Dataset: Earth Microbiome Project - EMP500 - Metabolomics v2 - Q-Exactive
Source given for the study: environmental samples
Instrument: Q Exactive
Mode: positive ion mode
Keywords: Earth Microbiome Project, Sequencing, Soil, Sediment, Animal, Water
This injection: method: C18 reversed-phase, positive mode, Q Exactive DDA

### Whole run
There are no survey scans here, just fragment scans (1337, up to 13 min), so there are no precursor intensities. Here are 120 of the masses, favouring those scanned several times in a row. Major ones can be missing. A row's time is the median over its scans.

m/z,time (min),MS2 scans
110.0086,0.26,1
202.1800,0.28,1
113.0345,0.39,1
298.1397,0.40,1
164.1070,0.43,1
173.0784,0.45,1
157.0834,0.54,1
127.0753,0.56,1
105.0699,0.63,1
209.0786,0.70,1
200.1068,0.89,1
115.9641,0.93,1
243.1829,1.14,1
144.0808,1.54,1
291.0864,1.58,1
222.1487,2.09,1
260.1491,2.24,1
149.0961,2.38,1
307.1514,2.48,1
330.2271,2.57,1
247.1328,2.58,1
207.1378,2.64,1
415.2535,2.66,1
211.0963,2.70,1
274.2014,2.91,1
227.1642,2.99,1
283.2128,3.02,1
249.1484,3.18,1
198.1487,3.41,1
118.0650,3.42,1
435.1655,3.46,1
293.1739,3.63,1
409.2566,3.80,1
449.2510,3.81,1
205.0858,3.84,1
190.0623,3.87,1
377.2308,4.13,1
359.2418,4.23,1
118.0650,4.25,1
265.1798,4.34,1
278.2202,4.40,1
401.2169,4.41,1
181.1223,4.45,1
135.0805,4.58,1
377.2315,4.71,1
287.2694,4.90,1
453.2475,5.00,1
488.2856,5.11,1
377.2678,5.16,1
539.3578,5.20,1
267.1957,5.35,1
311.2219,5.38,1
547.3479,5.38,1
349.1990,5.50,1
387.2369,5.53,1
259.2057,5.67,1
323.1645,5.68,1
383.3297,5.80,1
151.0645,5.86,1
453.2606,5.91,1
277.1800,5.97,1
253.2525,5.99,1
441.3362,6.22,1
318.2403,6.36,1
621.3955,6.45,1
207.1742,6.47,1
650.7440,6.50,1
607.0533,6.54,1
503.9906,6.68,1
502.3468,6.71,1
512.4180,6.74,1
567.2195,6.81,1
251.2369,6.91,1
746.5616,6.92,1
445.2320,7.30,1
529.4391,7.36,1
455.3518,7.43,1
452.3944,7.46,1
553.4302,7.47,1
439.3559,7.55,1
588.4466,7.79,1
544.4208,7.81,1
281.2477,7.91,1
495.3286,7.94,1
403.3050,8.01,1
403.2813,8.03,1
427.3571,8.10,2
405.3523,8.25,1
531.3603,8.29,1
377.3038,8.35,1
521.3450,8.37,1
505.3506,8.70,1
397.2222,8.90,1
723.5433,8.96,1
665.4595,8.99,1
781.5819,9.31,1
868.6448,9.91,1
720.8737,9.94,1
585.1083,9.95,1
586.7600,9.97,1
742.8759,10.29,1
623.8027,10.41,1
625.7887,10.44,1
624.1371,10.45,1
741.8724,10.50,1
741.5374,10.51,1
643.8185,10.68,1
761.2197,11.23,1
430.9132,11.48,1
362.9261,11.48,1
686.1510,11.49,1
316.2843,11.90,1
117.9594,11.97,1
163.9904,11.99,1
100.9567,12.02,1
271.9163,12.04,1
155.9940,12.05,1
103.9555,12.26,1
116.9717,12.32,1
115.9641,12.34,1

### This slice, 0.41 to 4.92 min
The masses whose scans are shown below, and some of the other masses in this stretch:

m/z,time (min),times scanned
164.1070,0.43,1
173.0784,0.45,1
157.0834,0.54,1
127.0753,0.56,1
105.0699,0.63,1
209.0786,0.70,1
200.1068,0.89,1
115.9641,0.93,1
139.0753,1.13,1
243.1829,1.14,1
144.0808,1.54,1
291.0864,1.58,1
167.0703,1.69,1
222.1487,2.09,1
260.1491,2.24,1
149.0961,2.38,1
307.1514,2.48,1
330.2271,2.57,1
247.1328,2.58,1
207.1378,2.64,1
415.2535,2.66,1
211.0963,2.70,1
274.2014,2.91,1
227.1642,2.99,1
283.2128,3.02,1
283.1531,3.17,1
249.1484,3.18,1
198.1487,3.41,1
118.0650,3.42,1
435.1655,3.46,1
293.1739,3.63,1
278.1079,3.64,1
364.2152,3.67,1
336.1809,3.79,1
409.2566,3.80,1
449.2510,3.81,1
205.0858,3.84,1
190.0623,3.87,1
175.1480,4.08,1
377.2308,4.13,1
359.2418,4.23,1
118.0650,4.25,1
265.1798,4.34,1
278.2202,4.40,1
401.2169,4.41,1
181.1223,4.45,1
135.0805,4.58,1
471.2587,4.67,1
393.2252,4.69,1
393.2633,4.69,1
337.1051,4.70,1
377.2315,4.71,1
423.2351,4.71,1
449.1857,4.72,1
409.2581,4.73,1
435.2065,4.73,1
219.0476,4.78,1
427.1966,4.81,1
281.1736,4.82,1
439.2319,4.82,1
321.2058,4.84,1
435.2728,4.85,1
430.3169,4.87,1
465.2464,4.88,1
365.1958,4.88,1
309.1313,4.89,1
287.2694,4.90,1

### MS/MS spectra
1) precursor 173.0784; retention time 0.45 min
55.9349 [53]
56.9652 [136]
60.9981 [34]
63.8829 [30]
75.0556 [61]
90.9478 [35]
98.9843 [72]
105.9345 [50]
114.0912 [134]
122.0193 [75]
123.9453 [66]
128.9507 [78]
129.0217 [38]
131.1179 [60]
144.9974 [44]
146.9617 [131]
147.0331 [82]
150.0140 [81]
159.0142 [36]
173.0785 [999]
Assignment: Likely inorganic or metal-containing ion. A better scan would help confirm this.

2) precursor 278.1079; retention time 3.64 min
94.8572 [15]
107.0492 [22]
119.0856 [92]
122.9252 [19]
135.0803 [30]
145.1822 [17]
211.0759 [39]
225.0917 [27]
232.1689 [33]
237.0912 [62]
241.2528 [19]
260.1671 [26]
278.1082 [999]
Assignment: Best ion formula, uncertain: C13H18NaO5+. The selected precursor is its M+1 isotope peak.

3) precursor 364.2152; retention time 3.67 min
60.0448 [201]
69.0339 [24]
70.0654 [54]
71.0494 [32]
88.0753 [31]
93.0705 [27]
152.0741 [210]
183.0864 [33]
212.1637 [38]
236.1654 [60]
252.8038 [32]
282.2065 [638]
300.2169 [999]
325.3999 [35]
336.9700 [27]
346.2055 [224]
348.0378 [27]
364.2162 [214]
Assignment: Best ion formula, uncertain: C17H34NO5S+.
Possible structures for C17H33NO5S [M+H]+ (probability):
- CCCCCCCCCCC(O)C(=O)NC(CCS(C)=O)C(=O)O (in silico), p=8%
- CCCCCCCCCC(O)CC(=O)NC(CCS(C)=O)C(=O)O (in silico), p=7%
- other, p=85%
Peaks:
- 60.0448 C2H6NO+
- 70.0654 C4H8N+
- 152.0741 C5H14NO2S+
- 236.1654 C14H22NO2+
- 282.2065 C16H28NO3+
- 300.2169 C16H30NO4+ (CH4OS lost)
- 346.2055 C17H32NO4S+ (H2O lost)
- 364.2162 C17H34NO5S+ precursor

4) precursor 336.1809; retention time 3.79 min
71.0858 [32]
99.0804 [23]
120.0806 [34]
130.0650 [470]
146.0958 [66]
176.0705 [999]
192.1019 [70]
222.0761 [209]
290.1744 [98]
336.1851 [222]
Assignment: Likely formula C18H25NO5 ([M+H]+, ion C18H26NO5+). Class: Carboxylic acids and derivatives.
Possible structures for C18H25NO5 [M+H]+ (probability):
- CCCCCC(=O)CC(NC(Cc1ccccc1)C(=O)O)C(=O)O (in silico), p=17%
- other, p=83%
Peaks:
- 130.0650 C9H8N+
- 146.0958 C10H12N+
- 176.0705 C10H10NO2+
- 192.1019 C11H14NO2+
- 222.0761 C11H12NO4+
- 290.1744 C17H24NO3+ (CH2O2 lost)

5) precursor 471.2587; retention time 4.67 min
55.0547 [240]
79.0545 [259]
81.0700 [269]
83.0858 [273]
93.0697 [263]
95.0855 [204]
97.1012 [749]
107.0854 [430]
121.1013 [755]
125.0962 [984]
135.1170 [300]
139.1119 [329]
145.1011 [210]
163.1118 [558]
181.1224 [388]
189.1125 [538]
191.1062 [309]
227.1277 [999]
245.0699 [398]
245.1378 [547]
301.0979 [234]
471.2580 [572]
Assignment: Likely formula C24H38O9 ([M+H]+, ion C24H39O9+).
Peaks:
- 55.0547 C4H7+
- 79.0545 C6H7+
- 81.0700 C6H9+
- 83.0858 C6H11+
- 93.0697 C7H9+
- 95.0855 C7H11+
- 97.1012 C7H13+
- 107.0854 C8H11+
- 121.1013 C9H13+
- 125.0962 C8H13O+
- 135.1170 C10H15+
- 139.1119 C9H15O+
- 145.1011 C11H13+
- 163.1118 C11H15O+
- 181.1224 C11H17O2+
- 189.1125 C9H17O4+
- 191.1062 C12H15O2+
- 227.1277 C12H19O4+
- 245.1378 C12H21O5+
- 471.2580 C24H39O9+ precursor

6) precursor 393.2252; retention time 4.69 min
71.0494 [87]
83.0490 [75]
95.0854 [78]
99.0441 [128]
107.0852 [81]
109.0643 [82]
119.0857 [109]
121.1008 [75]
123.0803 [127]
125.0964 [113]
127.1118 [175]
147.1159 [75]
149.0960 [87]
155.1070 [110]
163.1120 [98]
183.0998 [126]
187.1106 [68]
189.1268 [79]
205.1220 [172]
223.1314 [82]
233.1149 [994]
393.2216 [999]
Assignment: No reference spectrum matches. No formula scored well. By mass alone: 163.1120 C11H15O+, 155.1070 C9H15O2+, 149.0960 C10H13O+, 127.1118 C8H15O+, 125.0964 C8H13O+, 123.0803 C8H11O+, 121.1008 C9H13+, 119.0857 C9H11+, 109.0643 C7H9O+, 107.0852 C8H11+, 99.0441 C5H7O2+, 95.0854 C7H11+, 83.0490 C5H7O+, 71.0494 C4H7O+.

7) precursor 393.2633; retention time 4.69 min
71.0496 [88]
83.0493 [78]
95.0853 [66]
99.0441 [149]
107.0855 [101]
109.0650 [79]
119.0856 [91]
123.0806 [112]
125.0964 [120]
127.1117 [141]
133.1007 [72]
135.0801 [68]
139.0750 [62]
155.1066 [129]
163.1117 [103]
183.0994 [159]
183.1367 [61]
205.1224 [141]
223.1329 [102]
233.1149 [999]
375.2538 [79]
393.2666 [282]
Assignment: Ion formula C23H37O5+; adduct and structure open.

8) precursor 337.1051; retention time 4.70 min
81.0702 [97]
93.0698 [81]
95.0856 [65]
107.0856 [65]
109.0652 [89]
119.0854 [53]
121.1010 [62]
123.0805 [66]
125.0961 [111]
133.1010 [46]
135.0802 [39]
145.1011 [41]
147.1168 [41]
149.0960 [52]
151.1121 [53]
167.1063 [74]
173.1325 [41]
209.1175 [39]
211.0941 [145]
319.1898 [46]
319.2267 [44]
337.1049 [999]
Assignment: Best ion formula, uncertain: C18H18NaO5+.
Peaks:
- 81.0702 C6H9+
- 93.0698 C7H9+
- 95.0856 C7H11+
- 107.0856 C8H11+
- 109.0652 C7H9O+
- 119.0854 C9H11+
- 121.1010 C9H13+
- 123.0805 C8H11O+
- 125.0961 C8H13O+
- 133.1010 C10H13+
- 135.0802 C9H11O+
- 145.1011 C11H13+
- 147.1168 C11H15+
- 149.0960 C10H13O+
- 151.1121 C10H15O+
- 167.1063 C10H15O2+
- 337.1049 C18H18NaO5+ precursor

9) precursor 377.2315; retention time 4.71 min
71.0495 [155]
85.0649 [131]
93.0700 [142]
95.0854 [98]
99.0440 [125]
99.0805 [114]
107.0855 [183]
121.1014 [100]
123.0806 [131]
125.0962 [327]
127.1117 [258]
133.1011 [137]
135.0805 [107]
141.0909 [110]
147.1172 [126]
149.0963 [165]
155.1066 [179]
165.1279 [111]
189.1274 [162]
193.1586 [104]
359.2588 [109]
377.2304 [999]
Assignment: Best ion formula, uncertain: C22H33O5+.
Peaks:
- 71.0495 C4H7O+
- 85.0649 C5H9O+
- 93.0700 C7H9+
- 95.0854 C7H11+
- 99.0440 C5H7O2+
- 99.0805 C6H11O+
- 107.0855 C8H11+
- 121.1014 C9H13+
- 123.0806 C8H11O+
- 125.0962 C8H13O+
- 127.1117 C8H15O+
- 133.1011 C10H13+
- 135.0805 C9H11O+
- 141.0909 C8H13O2+
- 147.1172 C11H15+
- 149.0963 C10H13O+
- 155.1066 C9H15O2+
- 165.1279 C11H17O+
- 189.1274 C13H17O+
- 193.1586 C13H21O+
- 377.2304 C22H33O5+ precursor

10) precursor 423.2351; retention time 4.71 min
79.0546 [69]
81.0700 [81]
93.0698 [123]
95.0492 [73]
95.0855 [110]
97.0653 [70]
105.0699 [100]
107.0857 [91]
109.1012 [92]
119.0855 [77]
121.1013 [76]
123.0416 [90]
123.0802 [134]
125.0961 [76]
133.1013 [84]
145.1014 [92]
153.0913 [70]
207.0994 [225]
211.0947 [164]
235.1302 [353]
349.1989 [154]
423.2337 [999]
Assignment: Likely formula C21H36O7 ([M+Na]+, ion C21H36NaO7+).
Peaks:
- 79.0546 C6H7+
- 81.0700 C6H9+
- 93.0698 C7H9+
- 95.0492 C6H7O+
- 95.0855 C7H11+
- 97.0653 C6H9O+
- 105.0699 C8H9+
- 107.0857 C8H11+
- 109.1012 C8H13+
- 119.0855 C9H11+
- 121.1013 C9H13+
- 123.0416 C5H8NaO2+
- 123.0802 C8H11O+
- 125.0961 C8H13O+
- 133.1013 C10H13+
- 145.1014 C11H13+
- 153.0913 C9H13O2+
- 207.0994 C10H16NaO3+
- 211.0947 C9H16NaO4+
- 235.1302 C12H20NaO3+
- 349.1989 C18H30NaO5+ (C3H6O2 lost)
- 423.2337 C21H36NaO7+ precursor

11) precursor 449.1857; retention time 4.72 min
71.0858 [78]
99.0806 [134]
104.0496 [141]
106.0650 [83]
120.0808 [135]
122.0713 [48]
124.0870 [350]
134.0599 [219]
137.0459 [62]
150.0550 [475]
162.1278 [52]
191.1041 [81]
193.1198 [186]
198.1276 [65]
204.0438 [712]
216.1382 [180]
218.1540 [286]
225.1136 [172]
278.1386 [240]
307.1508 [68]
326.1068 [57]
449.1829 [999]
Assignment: Likely formula C21H28N4O5S ([M+H]+, ion C21H29N4O5S+).
Possible structures for C21H28N4O5S [M+H]+ (probability):
- CCCCCC(=O)CC(Nc1ccc(S(=O)(=O)Nc2nc(C)cc(C)n2)cc1)C(=O)O (in silico), p=11%
- other, p=89%
Peaks:
- 71.0858 C5H11+
- 99.0806 C6H11O+
- 104.0496 C7H6N+
- 106.0650 C7H8N+
- 120.0808 C8H10N+
- 122.0713 C6H8N3+
- 124.0870 C6H10N3+
- 134.0599 C8H8NO+
- 137.0459 C5H5N4O+
- 150.0550 C8H8NO2+
- 162.1278 C11H16N+
- 198.1276 C14H16N+
- 216.1382 C14H18NO+
- 218.1540 C14H20NO+
- 225.1136 C13H13N4+
- 278.1386 C15H20NO4+
- 449.1829 C21H29N4O5S+ precursor

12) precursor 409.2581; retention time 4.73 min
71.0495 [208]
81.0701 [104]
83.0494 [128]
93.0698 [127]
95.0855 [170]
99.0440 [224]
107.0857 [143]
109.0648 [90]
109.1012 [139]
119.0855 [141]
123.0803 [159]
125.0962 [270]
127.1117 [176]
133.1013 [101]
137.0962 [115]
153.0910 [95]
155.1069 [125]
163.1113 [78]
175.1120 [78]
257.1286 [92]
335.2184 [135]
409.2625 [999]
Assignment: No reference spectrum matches. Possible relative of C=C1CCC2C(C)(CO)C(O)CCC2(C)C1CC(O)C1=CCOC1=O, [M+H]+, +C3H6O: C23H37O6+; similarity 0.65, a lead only. Ranked ion formulas (unconfirmed): C23H37O6+, score 0.80. Under C23H37O6+: assigned ions: 175.1120 C12H15O+, 163.1113 C11H15O+, 155.1069 C9H15O2+, 153.0910 C9H13O2+, 137.0962 C9H13O+, 133.1013 C10H13+, 127.1117 C8H15O+, 125.0962 C8H13O+, 123.0803 C8H11O+, 119.0855 C9H11+, 109.1012 C8H13+, 109.0648 C7H9O+, 107.0857 C8H11+, 99.0440 C5H7O2+, 95.0855 C7H11+, 93.0698 C7H9+, 83.0494 C5H7O+, 81.0701 C6H9+, 71.0495 C4H7O+.

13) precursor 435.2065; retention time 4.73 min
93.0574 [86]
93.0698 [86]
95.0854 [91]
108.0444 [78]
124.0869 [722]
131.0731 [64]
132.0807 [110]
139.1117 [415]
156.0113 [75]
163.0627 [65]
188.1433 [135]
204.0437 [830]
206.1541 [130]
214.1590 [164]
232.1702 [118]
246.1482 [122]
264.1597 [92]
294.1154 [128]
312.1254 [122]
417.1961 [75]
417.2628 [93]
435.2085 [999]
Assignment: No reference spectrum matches. Ranked ion formulas (unconfirmed): C21H31N4O4S+, score 0.30. By mass alone: 139.1117 C9H15O+, 132.0807 C9H10N+, 124.0869 C6H10N3+, 108.0444 C6H6NO+, 95.0854 C7H11+, 93.0698 C7H9+.

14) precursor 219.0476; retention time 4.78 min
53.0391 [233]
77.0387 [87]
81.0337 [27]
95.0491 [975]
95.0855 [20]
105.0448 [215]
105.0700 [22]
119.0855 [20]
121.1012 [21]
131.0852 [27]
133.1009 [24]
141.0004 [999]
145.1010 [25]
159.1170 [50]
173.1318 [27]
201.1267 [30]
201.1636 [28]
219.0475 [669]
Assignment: [M+H]+ of C12H10O2S, probably Diphenylsulfone, O=S(=O)(c1ccccc1)c1ccccc1. Class: Benzene and substituted derivatives.
Possible structures for C12H10O2S [M+H]+ (probability):
- Diphenylsulfone, O=S(=O)(c1ccccc1)c1ccccc1, p=88%
- other, p=12%
Peaks:
- 53.0391 C4H5+
- 77.0387 C6H5+ phenyl
- 95.0491 C6H7O+
- 141.0004 C6H5O2S+ (C6H6 lost)
- 219.0475 C12H11O2S+ precursor

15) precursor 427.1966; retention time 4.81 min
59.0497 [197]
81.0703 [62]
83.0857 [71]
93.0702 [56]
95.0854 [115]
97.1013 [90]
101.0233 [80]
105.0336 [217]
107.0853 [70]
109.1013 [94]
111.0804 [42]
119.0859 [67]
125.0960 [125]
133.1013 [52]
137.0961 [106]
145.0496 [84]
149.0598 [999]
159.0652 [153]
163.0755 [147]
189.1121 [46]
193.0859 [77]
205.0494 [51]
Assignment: Best ion formula, uncertain: C21H31O9+. Another ion of the same compound would help confirm this.
Peaks:
- 59.0497 C3H7O+
- 81.0703 C6H9+
- 83.0857 C6H11+
- 93.0702 C7H9+
- 95.0854 C7H11+
- 97.1013 C7H13+
- 101.0233 C4H5O3+
- 105.0336 C7H5O+
- 107.0853 C8H11+
- 109.1013 C8H13+
- 111.0804 C7H11O+
- 119.0859 C9H11+
- 125.0960 C8H13O+
- 133.1013 C10H13+
- 137.0961 C9H13O+
- 145.0496 C6H9O4+
- 149.0598 C9H9O2+
- 159.0652 C7H11O4+
- 163.0755 C10H11O2+
- 189.1121 C9H17O4+
- 193.0859 C11H13O3+
- 205.0494 C11H9O4+

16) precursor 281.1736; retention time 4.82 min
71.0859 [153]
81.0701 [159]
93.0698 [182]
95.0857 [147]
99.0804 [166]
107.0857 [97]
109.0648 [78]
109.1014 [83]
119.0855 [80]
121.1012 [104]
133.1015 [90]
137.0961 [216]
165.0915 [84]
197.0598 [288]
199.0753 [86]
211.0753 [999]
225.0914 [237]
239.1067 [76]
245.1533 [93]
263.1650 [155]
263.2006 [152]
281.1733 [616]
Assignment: Best ion formula, uncertain: C16H25O4+.

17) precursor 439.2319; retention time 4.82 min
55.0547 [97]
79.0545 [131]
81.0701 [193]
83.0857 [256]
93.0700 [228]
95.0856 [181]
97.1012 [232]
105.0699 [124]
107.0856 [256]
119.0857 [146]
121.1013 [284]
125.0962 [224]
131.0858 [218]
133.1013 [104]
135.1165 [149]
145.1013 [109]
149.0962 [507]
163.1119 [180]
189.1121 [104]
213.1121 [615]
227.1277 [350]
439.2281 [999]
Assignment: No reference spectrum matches. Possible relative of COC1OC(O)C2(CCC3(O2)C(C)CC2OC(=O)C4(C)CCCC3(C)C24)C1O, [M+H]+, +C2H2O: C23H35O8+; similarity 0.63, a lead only. Ranked ion formulas (unconfirmed): C23H35O8+, score 0.56. Under C23H35O8+: fragment formulas: 227.1277 C12H19O4+, 213.1121 C11H17O4+, 189.1121 C9H17O4+, 163.1119 C11H15O+, 149.0962 C10H13O+, 145.1013 C11H13+, 135.1165 C10H15+, 133.1013 C10H13+, 131.0858 C10H11+, 125.0962 C8H13O+, 121.1013 C9H13+, 119.0857 C9H11+, 107.0856 C8H11+, 105.0699 C8H9+, 97.1012 C7H13+, 95.0856 C7H11+, 93.0700 C7H9+, 83.0857 C6H11+, 81.0701 C6H9+, 79.0545 C6H7+, 55.0547 C4H7+.

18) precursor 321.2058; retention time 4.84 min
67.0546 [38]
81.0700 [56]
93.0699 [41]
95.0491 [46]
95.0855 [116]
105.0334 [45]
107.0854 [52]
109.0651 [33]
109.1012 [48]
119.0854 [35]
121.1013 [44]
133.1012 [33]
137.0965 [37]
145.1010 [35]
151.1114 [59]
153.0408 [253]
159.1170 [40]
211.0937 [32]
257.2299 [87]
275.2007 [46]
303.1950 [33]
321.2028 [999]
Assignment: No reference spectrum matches. No formula scored well. Losses from the precursor: H2O to 303.1950, CH2O2 to 275.2007. By mass alone: 159.1170 C12H15+, 151.1114 C10H15O+, 145.1010 C11H13+, 137.0965 C9H13O+, 133.1012 C10H13+, 121.1013 C9H13+, 119.0854 C9H11+, 109.1012 C8H13+, 109.0651 C7H9O+, 107.0854 C8H11+, 95.0855 C7H11+, 95.0491 C6H7O+, 93.0699 C7H9+, 81.0700 C6H9+, 67.0546 C5H7+.

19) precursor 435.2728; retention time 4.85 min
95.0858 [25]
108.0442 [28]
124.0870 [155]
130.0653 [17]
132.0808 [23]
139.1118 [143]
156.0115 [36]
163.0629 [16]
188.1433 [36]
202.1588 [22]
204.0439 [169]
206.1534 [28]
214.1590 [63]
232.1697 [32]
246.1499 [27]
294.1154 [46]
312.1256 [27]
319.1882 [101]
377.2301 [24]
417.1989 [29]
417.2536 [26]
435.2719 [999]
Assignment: Best ion formula, uncertain: C23H40NaO6+. Another ion of the same compound would help confirm this.

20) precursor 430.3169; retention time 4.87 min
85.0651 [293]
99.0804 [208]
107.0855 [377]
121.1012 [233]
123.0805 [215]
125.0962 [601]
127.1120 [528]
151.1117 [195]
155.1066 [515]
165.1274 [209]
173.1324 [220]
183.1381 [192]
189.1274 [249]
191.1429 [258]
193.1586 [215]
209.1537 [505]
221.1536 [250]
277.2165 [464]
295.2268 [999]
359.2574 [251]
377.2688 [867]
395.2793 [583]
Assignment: Likely formula C23H40O6 ([M+NH4]+, ion C23H44NO6+). A better scan would help confirm this.
Peaks:
- 85.0651 C5H9O+
- 99.0804 C6H11O+
- 107.0855 C8H11+
- 121.1012 C9H13+
- 123.0805 C8H11O+
- 125.0962 C8H13O+
- 127.1120 C8H15O+
- 151.1117 C10H15O+
- 155.1066 C9H15O2+
- 165.1274 C11H17O+
- 173.1324 C13H17+
- 183.1381 C11H19O2+
- 189.1274 C13H17O+
- 191.1429 C13H19O+
- 193.1586 C13H21O+
- 209.1537 C13H21O2+
- 221.1536 C14H21O2+
- 295.2268 C18H31O3+
- 359.2574 C23H35O3+
- 377.2688 C23H37O4+ (2 H2O + NH3 lost)
- 395.2793 C23H39O5+ (H2O + NH3 lost)

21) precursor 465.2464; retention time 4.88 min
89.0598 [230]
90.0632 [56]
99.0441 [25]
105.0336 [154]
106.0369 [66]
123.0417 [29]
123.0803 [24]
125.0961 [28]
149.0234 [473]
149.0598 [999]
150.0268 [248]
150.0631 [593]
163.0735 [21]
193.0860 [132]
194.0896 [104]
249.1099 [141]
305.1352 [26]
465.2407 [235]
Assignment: Likely formula C23H38O8 ([M+Na]+, ion C23H38NaO8+). A better scan would help confirm this.
Peaks:
- 89.0598 C4H9O2+
- 105.0336 C7H5O+
- 149.0234 C8H5O3+
- 149.0598 C9H9O2+
- 193.0860 C11H13O3+
- 249.1099 C12H18NaO4+
- 465.2407 C23H38NaO8+ precursor

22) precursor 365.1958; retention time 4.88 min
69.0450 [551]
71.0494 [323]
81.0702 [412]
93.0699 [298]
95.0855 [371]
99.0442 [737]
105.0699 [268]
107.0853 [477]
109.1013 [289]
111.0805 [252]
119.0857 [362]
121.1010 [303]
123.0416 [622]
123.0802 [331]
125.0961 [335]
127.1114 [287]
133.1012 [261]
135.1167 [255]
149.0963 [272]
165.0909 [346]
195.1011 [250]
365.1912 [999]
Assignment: Best ion formula, uncertain: C20H29O6+. Another ion of the same compound would help confirm this.
Peaks:
- 71.0494 C4H7O+
- 81.0702 C6H9+
- 93.0699 C7H9+
- 95.0855 C7H11+
- 99.0442 C5H7O2+
- 105.0699 C8H9+
- 107.0853 C8H11+
- 109.1013 C8H13+
- 111.0805 C7H11O+
- 119.0857 C9H11+
- 121.1010 C9H13+
- 123.0802 C8H11O+
- 125.0961 C8H13O+
- 127.1114 C8H15O+
- 133.1012 C10H13+
- 135.1167 C10H15+
- 149.0963 C10H13O+
- 165.0909 C10H13O2+
- 195.1011 C11H15O3+

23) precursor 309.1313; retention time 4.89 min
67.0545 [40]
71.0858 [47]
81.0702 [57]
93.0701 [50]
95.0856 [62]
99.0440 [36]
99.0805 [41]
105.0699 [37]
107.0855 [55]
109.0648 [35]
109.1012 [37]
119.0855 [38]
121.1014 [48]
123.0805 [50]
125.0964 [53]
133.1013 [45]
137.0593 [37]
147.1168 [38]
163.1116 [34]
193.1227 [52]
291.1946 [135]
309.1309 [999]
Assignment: Best ion formula, uncertain: C14H22NaO6+.
Peaks:
- 67.0545 C5H7+
- 71.0858 C5H11+
- 81.0702 C6H9+
- 93.0701 C7H9+
- 95.0856 C7H11+
- 99.0440 C5H7O2+
- 99.0805 C6H11O+
- 105.0699 C8H9+
- 107.0855 C8H11+
- 109.0648 C7H9O+
- 109.1012 C8H13+
- 119.0855 C9H11+
- 121.1014 C9H13+
- 123.0805 C8H11O+
- 125.0964 C8H13O+
- 133.1013 C10H13+
- 137.0593 C8H9O2+
- 147.1168 C11H15+
- 163.1116 C11H15O+
- 193.1227 C12H17O2+
- 309.1309 C14H22NaO6+ precursor

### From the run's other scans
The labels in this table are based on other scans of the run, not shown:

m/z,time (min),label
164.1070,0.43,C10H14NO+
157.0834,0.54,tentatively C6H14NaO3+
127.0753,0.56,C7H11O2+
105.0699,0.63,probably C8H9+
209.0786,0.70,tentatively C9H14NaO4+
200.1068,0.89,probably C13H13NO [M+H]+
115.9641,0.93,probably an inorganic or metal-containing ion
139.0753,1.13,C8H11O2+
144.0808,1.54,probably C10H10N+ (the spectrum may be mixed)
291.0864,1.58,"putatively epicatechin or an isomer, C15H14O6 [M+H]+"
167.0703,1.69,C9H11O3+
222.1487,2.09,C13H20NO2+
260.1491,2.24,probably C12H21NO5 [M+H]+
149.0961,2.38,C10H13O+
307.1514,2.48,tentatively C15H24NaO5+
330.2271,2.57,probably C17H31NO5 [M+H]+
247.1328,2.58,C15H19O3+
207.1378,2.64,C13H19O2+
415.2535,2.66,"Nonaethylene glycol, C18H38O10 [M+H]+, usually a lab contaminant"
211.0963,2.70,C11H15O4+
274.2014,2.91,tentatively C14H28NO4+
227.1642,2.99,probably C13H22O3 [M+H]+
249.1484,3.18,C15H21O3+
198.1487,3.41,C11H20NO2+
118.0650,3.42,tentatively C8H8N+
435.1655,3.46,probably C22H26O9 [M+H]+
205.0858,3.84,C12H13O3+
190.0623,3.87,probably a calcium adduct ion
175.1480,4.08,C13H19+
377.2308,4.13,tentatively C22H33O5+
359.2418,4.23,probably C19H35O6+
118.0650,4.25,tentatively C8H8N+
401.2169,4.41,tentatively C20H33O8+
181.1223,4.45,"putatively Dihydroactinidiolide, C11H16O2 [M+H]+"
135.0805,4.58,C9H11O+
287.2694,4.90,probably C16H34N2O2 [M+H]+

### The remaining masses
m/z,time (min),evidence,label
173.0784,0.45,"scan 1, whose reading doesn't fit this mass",unknown
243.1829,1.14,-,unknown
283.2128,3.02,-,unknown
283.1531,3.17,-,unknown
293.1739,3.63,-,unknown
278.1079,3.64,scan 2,perhaps an isotope peak of C13H18NaO5+
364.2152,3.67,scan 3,tentatively C17H34NO5S+
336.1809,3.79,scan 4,probably C18H25NO5 [M+H]+
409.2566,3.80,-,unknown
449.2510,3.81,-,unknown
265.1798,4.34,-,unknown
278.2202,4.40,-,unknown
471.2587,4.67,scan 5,probably C24H38O9 [M+H]+
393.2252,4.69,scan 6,unknown
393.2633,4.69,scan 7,probably C23H37O5+
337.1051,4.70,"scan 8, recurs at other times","tentatively C18H18NaO5+ (perhaps background, or a peak's tail)"
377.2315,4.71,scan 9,tentatively C22H33O5+
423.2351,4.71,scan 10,probably C21H36O7 [M+Na]+
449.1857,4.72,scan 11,probably C21H28N4O5S [M+H]+
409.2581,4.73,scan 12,unknown
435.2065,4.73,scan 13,unknown
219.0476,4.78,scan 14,"likely Diphenylsulfone, C12H10O2S [M+H]+, usually a lab contaminant"
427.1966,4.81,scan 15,tentatively C21H31O9+
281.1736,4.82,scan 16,tentatively C16H25O4+
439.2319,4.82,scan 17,unknown
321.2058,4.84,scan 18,unknown
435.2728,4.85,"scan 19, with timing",probably [M+Na]+ of the molecule that gives 430.3169 (C23H40O6)
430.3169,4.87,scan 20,probably C23H40O6 [M+NH4]+
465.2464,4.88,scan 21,probably C23H38O8 [M+Na]+
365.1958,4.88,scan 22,tentatively C20H29O6+
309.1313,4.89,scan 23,tentatively C14H22NaO6+

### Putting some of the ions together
- At 4.87 min, 2 masses probably come from one molecule, C23H40O6: 430.3169 [M+NH4]+ and 435.2728 [M+Na]+.